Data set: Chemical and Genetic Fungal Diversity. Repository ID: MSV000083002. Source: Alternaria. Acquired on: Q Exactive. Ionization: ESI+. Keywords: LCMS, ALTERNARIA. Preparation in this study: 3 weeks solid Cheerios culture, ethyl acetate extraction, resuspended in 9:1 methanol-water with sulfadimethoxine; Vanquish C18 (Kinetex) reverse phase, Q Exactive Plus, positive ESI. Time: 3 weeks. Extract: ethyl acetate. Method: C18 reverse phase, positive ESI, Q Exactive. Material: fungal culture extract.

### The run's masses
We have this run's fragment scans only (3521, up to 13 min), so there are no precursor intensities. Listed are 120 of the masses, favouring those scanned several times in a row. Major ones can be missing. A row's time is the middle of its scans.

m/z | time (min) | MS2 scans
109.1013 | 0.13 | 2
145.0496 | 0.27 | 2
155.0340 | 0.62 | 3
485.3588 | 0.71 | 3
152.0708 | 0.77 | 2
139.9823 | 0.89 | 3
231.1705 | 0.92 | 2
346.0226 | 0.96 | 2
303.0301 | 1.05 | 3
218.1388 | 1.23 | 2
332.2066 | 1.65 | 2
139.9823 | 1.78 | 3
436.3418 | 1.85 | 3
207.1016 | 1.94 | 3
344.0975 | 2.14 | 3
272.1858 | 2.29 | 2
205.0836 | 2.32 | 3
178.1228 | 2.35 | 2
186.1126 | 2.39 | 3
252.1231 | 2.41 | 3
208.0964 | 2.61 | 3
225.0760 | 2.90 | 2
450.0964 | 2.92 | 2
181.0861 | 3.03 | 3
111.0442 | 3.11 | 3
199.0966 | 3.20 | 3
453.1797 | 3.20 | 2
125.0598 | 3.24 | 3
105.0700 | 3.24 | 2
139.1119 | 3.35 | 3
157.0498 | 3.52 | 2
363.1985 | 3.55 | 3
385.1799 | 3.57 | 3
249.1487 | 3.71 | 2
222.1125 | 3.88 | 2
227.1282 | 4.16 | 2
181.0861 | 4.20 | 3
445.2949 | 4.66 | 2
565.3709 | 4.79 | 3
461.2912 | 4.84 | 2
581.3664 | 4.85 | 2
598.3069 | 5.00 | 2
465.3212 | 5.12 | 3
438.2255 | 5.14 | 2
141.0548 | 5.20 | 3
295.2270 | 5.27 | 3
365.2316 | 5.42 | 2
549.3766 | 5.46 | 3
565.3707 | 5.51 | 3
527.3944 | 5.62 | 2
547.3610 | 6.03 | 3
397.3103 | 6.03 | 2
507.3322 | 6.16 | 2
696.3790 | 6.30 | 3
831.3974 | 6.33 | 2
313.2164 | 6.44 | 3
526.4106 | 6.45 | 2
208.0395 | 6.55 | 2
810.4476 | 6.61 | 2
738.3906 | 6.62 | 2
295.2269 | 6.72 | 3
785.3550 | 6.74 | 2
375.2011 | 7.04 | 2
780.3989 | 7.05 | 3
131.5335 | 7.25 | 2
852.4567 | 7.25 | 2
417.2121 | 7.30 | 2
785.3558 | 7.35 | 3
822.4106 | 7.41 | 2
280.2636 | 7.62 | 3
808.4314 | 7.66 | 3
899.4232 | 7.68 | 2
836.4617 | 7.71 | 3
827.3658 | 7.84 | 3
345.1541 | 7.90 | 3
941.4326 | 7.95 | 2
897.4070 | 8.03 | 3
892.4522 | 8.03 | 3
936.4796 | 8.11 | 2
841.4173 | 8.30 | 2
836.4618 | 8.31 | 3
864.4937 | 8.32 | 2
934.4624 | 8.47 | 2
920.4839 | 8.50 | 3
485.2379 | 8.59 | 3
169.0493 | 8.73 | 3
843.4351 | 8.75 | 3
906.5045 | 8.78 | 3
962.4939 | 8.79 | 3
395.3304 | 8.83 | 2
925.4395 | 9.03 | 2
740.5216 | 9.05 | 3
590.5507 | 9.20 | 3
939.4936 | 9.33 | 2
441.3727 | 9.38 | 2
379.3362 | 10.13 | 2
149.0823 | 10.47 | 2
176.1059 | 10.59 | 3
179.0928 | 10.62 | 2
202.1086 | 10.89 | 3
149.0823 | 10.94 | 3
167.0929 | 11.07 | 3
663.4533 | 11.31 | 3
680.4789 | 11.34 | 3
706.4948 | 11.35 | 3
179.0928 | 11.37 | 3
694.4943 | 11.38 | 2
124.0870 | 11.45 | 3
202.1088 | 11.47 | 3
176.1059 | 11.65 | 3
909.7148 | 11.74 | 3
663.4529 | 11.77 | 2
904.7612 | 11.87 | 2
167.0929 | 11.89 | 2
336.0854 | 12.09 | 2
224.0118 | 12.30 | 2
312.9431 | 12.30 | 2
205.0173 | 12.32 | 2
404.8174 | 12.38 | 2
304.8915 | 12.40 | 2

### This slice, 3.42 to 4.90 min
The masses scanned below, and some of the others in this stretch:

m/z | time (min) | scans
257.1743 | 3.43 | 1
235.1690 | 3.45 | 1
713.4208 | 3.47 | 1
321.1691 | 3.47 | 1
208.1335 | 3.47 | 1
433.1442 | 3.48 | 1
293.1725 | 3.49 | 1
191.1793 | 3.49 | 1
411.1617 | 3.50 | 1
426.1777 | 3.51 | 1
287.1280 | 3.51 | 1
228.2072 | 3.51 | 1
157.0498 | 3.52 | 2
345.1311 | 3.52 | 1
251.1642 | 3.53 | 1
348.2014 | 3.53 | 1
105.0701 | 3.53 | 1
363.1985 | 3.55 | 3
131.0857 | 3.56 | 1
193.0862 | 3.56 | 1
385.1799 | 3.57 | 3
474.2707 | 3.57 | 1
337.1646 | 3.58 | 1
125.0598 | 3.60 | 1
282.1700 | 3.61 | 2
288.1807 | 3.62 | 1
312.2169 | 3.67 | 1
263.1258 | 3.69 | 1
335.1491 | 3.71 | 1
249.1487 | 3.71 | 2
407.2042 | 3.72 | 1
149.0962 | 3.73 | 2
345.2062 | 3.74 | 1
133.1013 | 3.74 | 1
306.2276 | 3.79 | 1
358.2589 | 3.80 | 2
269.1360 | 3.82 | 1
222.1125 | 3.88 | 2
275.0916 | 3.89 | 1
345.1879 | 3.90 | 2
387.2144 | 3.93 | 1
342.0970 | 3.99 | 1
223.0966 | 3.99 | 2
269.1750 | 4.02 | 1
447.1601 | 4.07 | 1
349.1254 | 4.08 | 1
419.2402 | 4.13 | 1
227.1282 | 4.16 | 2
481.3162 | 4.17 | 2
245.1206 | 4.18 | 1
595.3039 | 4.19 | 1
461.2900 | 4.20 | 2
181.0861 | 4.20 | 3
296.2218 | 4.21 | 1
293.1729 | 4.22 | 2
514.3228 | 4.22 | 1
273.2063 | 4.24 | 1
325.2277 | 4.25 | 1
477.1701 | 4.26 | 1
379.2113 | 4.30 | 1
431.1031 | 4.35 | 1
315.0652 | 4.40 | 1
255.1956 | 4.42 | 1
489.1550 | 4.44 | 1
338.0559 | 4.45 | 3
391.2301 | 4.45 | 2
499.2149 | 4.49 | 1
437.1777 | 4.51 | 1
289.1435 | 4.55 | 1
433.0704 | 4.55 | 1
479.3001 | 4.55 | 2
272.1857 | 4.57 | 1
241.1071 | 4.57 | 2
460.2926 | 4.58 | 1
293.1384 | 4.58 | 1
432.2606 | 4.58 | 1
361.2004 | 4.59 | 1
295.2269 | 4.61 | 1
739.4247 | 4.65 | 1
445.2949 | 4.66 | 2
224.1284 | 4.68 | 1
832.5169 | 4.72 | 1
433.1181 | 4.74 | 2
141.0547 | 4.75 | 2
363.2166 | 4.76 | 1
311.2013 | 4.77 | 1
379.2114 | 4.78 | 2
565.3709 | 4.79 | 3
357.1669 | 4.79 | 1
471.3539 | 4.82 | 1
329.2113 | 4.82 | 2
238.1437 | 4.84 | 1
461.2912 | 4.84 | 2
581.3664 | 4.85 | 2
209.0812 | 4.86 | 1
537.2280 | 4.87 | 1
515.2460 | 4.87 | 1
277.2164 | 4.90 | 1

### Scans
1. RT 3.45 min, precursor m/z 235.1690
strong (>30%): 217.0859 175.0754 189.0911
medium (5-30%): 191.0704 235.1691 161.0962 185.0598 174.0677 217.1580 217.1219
Ion formula C15H23O2+; adduct and structure open. Much of the strong signal is not assigned to this ion.

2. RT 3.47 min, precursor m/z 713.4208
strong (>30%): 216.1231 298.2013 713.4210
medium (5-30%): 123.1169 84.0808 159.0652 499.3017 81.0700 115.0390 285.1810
Tentative composition C36H61N2O12+.
Fragment ions:
713.4210: precursor
499.3017: C25H43N2O8+
298.2013: C16H28NO4+
285.1810: C14H25N2O4+
216.1231: C10H18NO4+
159.0652: C7H11O4+
123.1169: C9H15+
115.0390: C5H7O3+
84.0808: C5H10N+
81.0700: C6H9+

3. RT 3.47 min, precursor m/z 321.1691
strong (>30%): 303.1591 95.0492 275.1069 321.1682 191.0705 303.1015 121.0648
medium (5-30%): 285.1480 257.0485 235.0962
Tentative composition C18H25O5+.
Fragment ions:
321.1682: precursor
303.1591: C18H23O4+ loss of H2O
285.1480: C18H21O3+ loss of 2 H2O
235.0962: C13H15O4+ loss of C5H10O
191.0705: C11H11O3+
121.0648: C8H9O+
95.0492: C6H7O+

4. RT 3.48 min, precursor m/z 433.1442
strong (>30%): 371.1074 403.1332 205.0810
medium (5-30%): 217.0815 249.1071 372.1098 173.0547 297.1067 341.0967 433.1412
Neutral losses: CH2O to 403.1332.

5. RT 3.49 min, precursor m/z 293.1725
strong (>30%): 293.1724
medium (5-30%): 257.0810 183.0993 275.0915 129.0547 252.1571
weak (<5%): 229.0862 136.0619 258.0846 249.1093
Ion formula C15H26NaO4+; adduct and structure open. This ion alone may not settle the call.

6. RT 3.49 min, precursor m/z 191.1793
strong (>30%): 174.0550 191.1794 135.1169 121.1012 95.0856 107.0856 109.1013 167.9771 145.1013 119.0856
Ion formula C14H23+; adduct and structure open.
Fragment ions:
191.1794: precursor
135.1169: C10H15+ loss of C4H8
121.1012: C9H13+ loss of C5H10
119.0856: C9H11+ loss of C5H12
109.1013: C8H13+ loss of C6H10
107.0856: C8H11+ loss of C6H12
95.0856: C7H11+ loss of C7H12

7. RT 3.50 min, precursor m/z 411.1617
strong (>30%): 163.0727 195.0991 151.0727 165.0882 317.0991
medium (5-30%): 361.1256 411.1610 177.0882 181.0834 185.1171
Unknown.

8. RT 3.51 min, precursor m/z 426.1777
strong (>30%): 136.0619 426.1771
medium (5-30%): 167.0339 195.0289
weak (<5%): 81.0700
C21H24N5O5+; most likely C21H23N5O5 as [M+H]+. No structure assigned.
Chance of each structure for C21H23N5O5 [M+H]+:
CC1CCCC(n2cnc3c(N)ncnc32)CC(=O)c2c(O)cc(O)cc2CC(=O)O1 (in silico) (0.17)
other (0.83)
Fragment ions:
426.1771: precursor
195.0289: C9H7O5+
167.0339: C8H7O4+
136.0619: C5H6N5+
81.0700: C6H9+

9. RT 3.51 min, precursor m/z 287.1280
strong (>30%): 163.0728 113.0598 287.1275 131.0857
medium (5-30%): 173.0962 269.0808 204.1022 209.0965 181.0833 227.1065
Ion formula C17H19O4+; adduct and structure open.
Fragment ions:
287.1275: precursor
227.1065: C15H15O2+ loss of C2H4O2
209.0965: C15H13O+ loss of C2H6O3
173.0962: C12H13O+
131.0857: C10H11+
113.0598: C6H9O2+

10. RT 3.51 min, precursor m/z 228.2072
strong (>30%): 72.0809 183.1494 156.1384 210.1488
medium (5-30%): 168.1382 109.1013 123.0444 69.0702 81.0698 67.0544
Ion formula C12H26N3O+; adduct and structure open. A better scan would help confirm this.
Fragment ions:
183.1494: C10H19N2O+ loss of C2H7N
168.1382: C10H18NO+ loss of C2H8N2
156.1384: C9H18NO+ loss of C3H8N2
109.1013: C8H13+
81.0698: C6H9+
72.0809: C4H10N+
69.0702: C5H9+
67.0544: C5H7+

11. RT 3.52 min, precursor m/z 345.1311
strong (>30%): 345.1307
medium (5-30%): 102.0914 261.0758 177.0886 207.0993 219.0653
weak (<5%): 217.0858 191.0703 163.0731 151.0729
Tentative composition C17H22NaO6+.
Fragment ions:
345.1307: precursor
261.0758: C14H13O5+
219.0653: C12H11O4+
217.0858: C13H13O3+
207.0993: C10H16NaO3+
191.0703: C11H11O3+
177.0886: C9H14NaO2+
163.0731: C8H12NaO2+
151.0729: C7H12NaO2+

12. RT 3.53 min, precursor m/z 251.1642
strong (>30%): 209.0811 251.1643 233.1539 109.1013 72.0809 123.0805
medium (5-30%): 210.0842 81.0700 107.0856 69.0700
C15H23O3+; most likely C15H22O3 as [M+H]+. No structure assigned.
Chance of each structure for C15H22O3 [M+H]+:
CC1=CC(=O)C(=C(C)C)CC2OC1CCC2(C)O (0.05)
Cladosacid, CC(=CC(=O)O)CCC1C(C)=CC(=O)CC1(C)C (0.04)
Dioxosarcoguaiacol, (rel)-, CC1CCC2=C1C=C1C(C)(C)OOC1(O)CC2C (0.04)
other (0.87)
Fragment ions:
251.1643: precursor
233.1539: C15H21O2+ loss of H2O
123.0805: C8H11O+
109.1013: C8H13+
107.0856: C8H11+
81.0700: C6H9+
69.0700: C5H9+

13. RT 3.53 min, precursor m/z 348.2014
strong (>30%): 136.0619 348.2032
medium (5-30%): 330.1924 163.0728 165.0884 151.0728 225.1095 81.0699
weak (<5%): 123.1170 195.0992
Fragments with one fitting formula: 136.0619 C5H6N5+, 81.0699 C6H9+. Often a marker: 136.0619 (protonated adenine); isomers are possible.

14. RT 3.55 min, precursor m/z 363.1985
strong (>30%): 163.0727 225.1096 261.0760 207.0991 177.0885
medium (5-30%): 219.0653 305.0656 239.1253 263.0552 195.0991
C13H27N6O6+; most likely C13H26N6O6 as [M+H]+. No structure assigned.

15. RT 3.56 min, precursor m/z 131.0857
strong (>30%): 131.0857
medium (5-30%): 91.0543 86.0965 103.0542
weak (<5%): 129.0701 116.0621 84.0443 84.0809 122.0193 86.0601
Neutral losses: C2H4 to 103.0542. Fragments with one fitting formula: 129.0701 C10H9+, 103.0542 C8H7+, 91.0543 C7H7+. Often a marker: 91.0543 (benzyl or tropylium); isomers are possible.

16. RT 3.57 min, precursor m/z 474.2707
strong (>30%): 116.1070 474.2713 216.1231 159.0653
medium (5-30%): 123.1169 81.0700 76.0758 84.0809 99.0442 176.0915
Tentative composition C23H40NO9+.
Fragment ions:
474.2713: precursor
216.1231: C10H18NO4+
176.0915: C7H14NO4+
159.0653: C7H11O4+
123.1169: C9H15+
116.1070: C6H14NO+
99.0442: C5H7O2+
84.0809: C5H10N+
81.0700: C6H9+
76.0758: C3H10NO+

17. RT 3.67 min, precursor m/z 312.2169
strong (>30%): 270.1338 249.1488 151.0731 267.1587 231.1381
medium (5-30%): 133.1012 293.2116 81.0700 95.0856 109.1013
Tentative composition C17H30NO4+.
Fragment ions:
267.1587: C15H23O4+ loss of C2H7N
249.1488: C15H21O3+
231.1381: C15H19O2+
133.1012: C10H13+
109.1013: C8H13+
95.0856: C7H11+
81.0700: C6H9+

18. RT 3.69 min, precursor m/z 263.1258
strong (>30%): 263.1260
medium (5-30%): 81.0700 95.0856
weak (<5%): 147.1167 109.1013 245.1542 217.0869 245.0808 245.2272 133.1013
Ion formula C13H20NaO4+; adduct and structure open. This ion alone may not settle the call.
Fragment ions:
263.1260: precursor
147.1167: C11H15+
133.1013: C10H13+
109.1013: C8H13+
95.0856: C7H11+
81.0700: C6H9+

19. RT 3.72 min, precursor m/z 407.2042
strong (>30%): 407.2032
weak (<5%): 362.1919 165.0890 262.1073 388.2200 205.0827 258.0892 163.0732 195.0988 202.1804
No annotation.

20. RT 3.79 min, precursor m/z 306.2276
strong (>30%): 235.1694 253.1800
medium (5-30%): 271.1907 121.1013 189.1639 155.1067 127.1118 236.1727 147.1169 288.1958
C15H32NO5+; most likely C15H28O5 as [M+NH4]+. No structure assigned.
Fragment ions:
271.1907: C15H27O4+ loss of H2O + NH3
253.1800: C15H25O3+ loss of 2 H2O + NH3
235.1694: C15H23O2+
189.1639: C14H21+
155.1067: C9H15O2+
147.1169: C11H15+
127.1118: C8H15O+
121.1013: C9H13+

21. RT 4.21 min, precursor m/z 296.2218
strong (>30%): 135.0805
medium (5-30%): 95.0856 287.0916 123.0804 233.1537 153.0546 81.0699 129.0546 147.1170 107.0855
C17H30NO3+; most likely C17H26O3 as [M+NH4]+. No structure assigned.
Fragment ions:
233.1537: C15H21O2+
153.0546: C8H9O3+
147.1170: C11H15+
135.0805: C9H11O+
129.0546: C6H9O3+
123.0804: C8H11O+
107.0855: C8H11+
95.0856: C7H11+
81.0699: C6H9+

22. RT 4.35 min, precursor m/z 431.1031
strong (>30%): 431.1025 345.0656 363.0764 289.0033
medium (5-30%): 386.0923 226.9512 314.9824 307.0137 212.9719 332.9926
No annotation.

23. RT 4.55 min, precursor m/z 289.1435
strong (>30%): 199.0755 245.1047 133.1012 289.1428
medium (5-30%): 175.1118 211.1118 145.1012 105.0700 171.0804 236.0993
Ion formula C17H21O4+; adduct and structure open.
Fragment ions:
289.1428: precursor
211.1118: C15H15O+ loss of C2H6O3
199.0755: C13H11O2+ loss of C4H10O2
175.1118: C12H15O+
171.0804: C12H11O+
145.1012: C11H13+
133.1012: C10H13+
105.0700: C8H9+

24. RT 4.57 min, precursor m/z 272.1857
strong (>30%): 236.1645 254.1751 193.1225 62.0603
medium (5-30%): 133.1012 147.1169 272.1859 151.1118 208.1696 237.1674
Tentatively the lipid NAE 12:2;O2 (C14H25NO4, [M+H]+).
Fragment ions:
272.1859: precursor
254.1751: C14H24NO3+ loss of H2O
236.1645: C14H22NO2+ loss of 2 H2O
208.1696: C13H22NO+ loss of CH2O2 + H2O
193.1225: C12H17O2+
151.1118: C10H15O+
147.1169: C11H15+
133.1012: C10H13+
62.0603: C2H8NO+

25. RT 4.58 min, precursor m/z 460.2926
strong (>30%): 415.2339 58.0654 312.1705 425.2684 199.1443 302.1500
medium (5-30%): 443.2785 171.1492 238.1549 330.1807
Neutral losses: C2H7N to 415.2339. Fragments with one fitting formula: 171.1492 C9H19N2O+, 58.0654 C3H8N+.

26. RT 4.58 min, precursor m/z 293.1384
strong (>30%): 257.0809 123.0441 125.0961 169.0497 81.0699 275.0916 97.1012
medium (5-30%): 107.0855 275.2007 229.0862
Ion formula C16H21O5+; adduct and structure open.
Fragment ions:
229.0862: C14H13O3+
169.0497: C8H9O4+
125.0961: C8H13O+
123.0441: C7H7O2+
107.0855: C8H11+
97.1012: C7H13+
81.0699: C6H9+

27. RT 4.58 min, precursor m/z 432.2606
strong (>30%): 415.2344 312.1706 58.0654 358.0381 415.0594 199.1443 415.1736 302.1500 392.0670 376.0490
[M+NH4]+ of C22H30N4O4; a weak lead is Tentoxin, CC(C)CC1NC(=O)C(C)N(C)C(=O)CNC(=O)C(=Cc2ccccc2)N(C)C1=O or something close to it. Class: Carboxylic acids and derivatives.
Fragment ions:
415.2344: C22H31N4O4+ loss of NH3
312.1706: C18H22N3O2+
302.1500: C16H20N3O3+
199.1443: C10H19N2O2+
58.0654: C3H8N+

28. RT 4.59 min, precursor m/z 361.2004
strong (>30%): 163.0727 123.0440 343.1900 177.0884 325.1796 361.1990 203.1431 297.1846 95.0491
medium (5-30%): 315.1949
C21H29O5+; most likely C21H28O5 as [M+H]+. No structure assigned.
Fragment ions:
361.1990: precursor
343.1900: C21H27O4+ loss of H2O
325.1796: C21H25O3+ loss of 2 H2O
315.1949: C20H27O3+ loss of CH2O2
297.1846: C20H25O2+ loss of CH2O2 + H2O
203.1431: C14H19O+
123.0440: C7H7O2+
95.0491: C6H7O+

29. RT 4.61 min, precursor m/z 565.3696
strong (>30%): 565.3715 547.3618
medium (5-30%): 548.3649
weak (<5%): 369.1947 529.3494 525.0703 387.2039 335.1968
Tentative composition C30H54NaO8+.
Fragment ions:
565.3715: precursor
547.3618: C30H52NaO7+ loss of H2O

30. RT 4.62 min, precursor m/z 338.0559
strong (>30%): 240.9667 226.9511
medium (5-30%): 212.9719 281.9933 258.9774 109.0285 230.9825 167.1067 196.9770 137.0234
Likely inorganic or metal-containing ion.

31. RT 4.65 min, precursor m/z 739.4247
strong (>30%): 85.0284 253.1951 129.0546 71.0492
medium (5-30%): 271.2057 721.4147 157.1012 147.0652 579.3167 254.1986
[M+H]+ of C39H62O13; a weak lead is CC1OC(OC2C(OC3CCC4(C)C(=CCC5C4CCC4(C)C5CC5OC6(CCC(CO)CO6)C(C)C54)C3)OC(CO)C(O)C2O)C(O)C(O)C1O or something close to it. Class: Steroids and steroid derivatives.
Fragment ions:
721.4147: C39H61O12+ loss of H2O
579.3167: C31H47O10+
271.2057: C19H27O+
253.1951: C19H25+
157.1012: C12H13+
147.0652: C6H11O4+
129.0546: C6H9O3+
85.0284: C4H5O2+
71.0492: C4H7O+

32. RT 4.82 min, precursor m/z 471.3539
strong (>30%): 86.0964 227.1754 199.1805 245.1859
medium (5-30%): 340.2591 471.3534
C24H47N4O5+; most likely C24H46N4O5 as [M+H]+. No structure assigned.
Fragment ions:
471.3534: precursor
340.2591: C18H34N3O3+
245.1859: C12H25N2O3+
227.1754: C12H23N2O2+
199.1805: C11H23N2O+
86.0964: C5H12N+

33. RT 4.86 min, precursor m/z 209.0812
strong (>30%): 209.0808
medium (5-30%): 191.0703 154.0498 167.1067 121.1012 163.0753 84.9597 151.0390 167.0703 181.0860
Neutral losses: H2O to 191.0703, CO to 181.0860, C2H2O to 167.0703, CH2O2 to 163.0753. Fragments with one fitting formula: 154.0498 C7H8NO3+, 121.1012 C9H13+.

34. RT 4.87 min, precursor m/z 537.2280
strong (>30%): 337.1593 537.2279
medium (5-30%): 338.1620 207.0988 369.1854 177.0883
Not annotated.

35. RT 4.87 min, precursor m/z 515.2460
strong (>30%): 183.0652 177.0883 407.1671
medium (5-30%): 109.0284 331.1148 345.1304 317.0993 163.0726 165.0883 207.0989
Fragments with one fitting formula: 109.0284 C6H5O2+.

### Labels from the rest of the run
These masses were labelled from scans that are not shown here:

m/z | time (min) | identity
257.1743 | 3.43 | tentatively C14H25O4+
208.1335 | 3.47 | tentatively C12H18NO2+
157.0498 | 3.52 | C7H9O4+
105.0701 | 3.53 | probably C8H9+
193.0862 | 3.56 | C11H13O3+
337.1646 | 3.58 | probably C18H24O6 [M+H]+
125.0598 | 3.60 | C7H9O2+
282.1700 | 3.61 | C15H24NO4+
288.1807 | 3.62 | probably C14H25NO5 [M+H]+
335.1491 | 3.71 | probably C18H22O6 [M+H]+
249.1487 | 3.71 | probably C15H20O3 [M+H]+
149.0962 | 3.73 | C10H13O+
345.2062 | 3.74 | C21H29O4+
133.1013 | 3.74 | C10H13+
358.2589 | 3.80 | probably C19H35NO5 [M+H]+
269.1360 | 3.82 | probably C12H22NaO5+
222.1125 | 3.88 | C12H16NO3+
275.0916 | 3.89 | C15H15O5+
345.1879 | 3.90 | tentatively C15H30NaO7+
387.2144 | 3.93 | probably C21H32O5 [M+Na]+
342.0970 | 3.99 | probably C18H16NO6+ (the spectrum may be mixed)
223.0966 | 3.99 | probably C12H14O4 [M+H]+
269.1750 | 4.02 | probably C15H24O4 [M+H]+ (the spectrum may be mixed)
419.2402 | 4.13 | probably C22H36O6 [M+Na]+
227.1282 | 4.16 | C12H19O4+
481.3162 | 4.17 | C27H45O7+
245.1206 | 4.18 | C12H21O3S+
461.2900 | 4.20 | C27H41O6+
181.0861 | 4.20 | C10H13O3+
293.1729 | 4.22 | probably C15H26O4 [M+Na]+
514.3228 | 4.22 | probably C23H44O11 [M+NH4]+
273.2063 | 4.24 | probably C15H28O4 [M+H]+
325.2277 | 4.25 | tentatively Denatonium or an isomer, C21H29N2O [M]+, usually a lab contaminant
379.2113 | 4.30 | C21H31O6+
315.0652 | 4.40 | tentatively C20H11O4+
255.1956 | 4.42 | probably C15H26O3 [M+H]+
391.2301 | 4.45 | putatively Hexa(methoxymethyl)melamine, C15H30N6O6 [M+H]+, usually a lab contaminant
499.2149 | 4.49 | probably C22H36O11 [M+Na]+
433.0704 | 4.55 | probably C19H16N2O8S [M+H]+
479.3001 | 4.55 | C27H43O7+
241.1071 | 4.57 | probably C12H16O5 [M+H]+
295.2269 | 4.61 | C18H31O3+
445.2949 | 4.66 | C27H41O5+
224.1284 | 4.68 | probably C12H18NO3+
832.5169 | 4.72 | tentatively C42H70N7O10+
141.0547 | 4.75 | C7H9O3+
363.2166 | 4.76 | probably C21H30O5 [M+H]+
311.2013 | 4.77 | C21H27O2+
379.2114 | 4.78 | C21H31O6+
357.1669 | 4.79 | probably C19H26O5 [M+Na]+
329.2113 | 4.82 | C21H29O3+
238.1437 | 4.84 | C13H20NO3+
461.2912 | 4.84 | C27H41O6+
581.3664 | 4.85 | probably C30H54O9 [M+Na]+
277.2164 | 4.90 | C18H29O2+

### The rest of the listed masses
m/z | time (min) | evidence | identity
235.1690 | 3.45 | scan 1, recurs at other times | probably C15H23O2+ (the spectrum may be mixed) (perhaps background, or a peak's tail)
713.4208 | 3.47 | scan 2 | tentatively C36H61N2O12+
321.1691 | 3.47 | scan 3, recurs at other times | tentatively C18H25O5+ (perhaps background, or a peak's tail)
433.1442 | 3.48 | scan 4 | no label
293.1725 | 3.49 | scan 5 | probably C15H26NaO4+
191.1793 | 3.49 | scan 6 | C14H23+
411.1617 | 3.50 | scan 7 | no label
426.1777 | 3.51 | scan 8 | probably C21H23N5O5 [M+H]+
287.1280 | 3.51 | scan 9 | C17H19O4+
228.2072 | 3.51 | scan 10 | probably C12H26N3O+
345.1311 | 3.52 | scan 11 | tentatively C17H22NaO6+
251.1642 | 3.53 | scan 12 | probably C15H22O3 [M+H]+
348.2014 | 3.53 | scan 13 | no label
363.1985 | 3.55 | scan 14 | probably C13H26N6O6 [M+H]+
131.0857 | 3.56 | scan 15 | no label
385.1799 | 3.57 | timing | probably [M+Na]+ of the molecule that gives 363.1985 (C13H26N6O6)
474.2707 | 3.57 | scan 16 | tentatively C23H40NO9+
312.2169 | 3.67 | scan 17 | tentatively C17H30NO4+
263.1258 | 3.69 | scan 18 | probably C13H20NaO4+
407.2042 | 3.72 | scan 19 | no label
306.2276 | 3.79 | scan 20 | probably C15H28O5 [M+NH4]+
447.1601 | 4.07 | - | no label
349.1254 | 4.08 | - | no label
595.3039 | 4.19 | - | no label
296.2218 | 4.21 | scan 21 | probably C17H26O3 [M+NH4]+
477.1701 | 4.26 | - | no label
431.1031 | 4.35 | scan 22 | no label
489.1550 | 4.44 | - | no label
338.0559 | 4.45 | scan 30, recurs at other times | probably an inorganic or metal-containing ion (perhaps background, or a peak's tail)
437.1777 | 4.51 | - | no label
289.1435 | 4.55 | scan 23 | C17H21O4+
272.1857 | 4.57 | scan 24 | tentatively NAE 12:2;O2, C14H25NO4 [M+H]+
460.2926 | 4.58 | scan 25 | no label
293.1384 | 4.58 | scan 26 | C16H21O5+
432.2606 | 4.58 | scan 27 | tentatively Tentoxin or an isomer, C22H30N4O4 [M+NH4]+
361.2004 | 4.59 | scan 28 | probably C21H28O5 [M+H]+
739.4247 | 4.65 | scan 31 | tentatively CC1OC(OC2C(OC3CCC4(C)C(=CCC5C4CCC4(C)C5CC5OC6(CCC(CO)CO6)C(C)C54)C3)OC(CO)C(O)C2O)C(O)C(O)C1O or an isomer, C39H62O13 [M+H]+
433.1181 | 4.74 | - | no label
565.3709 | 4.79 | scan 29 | tentatively C30H54NaO8+
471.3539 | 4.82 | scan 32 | probably C24H46N4O5 [M+H]+
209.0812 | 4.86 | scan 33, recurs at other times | no label (perhaps background, or a peak's tail)
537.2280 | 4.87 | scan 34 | no label
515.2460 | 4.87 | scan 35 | no label

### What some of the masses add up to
- At 3.55 min, 2 masses probably come from one molecule, C13H26N6O6: 363.1985 [M+H]+ and 385.1799 [M+Na]+.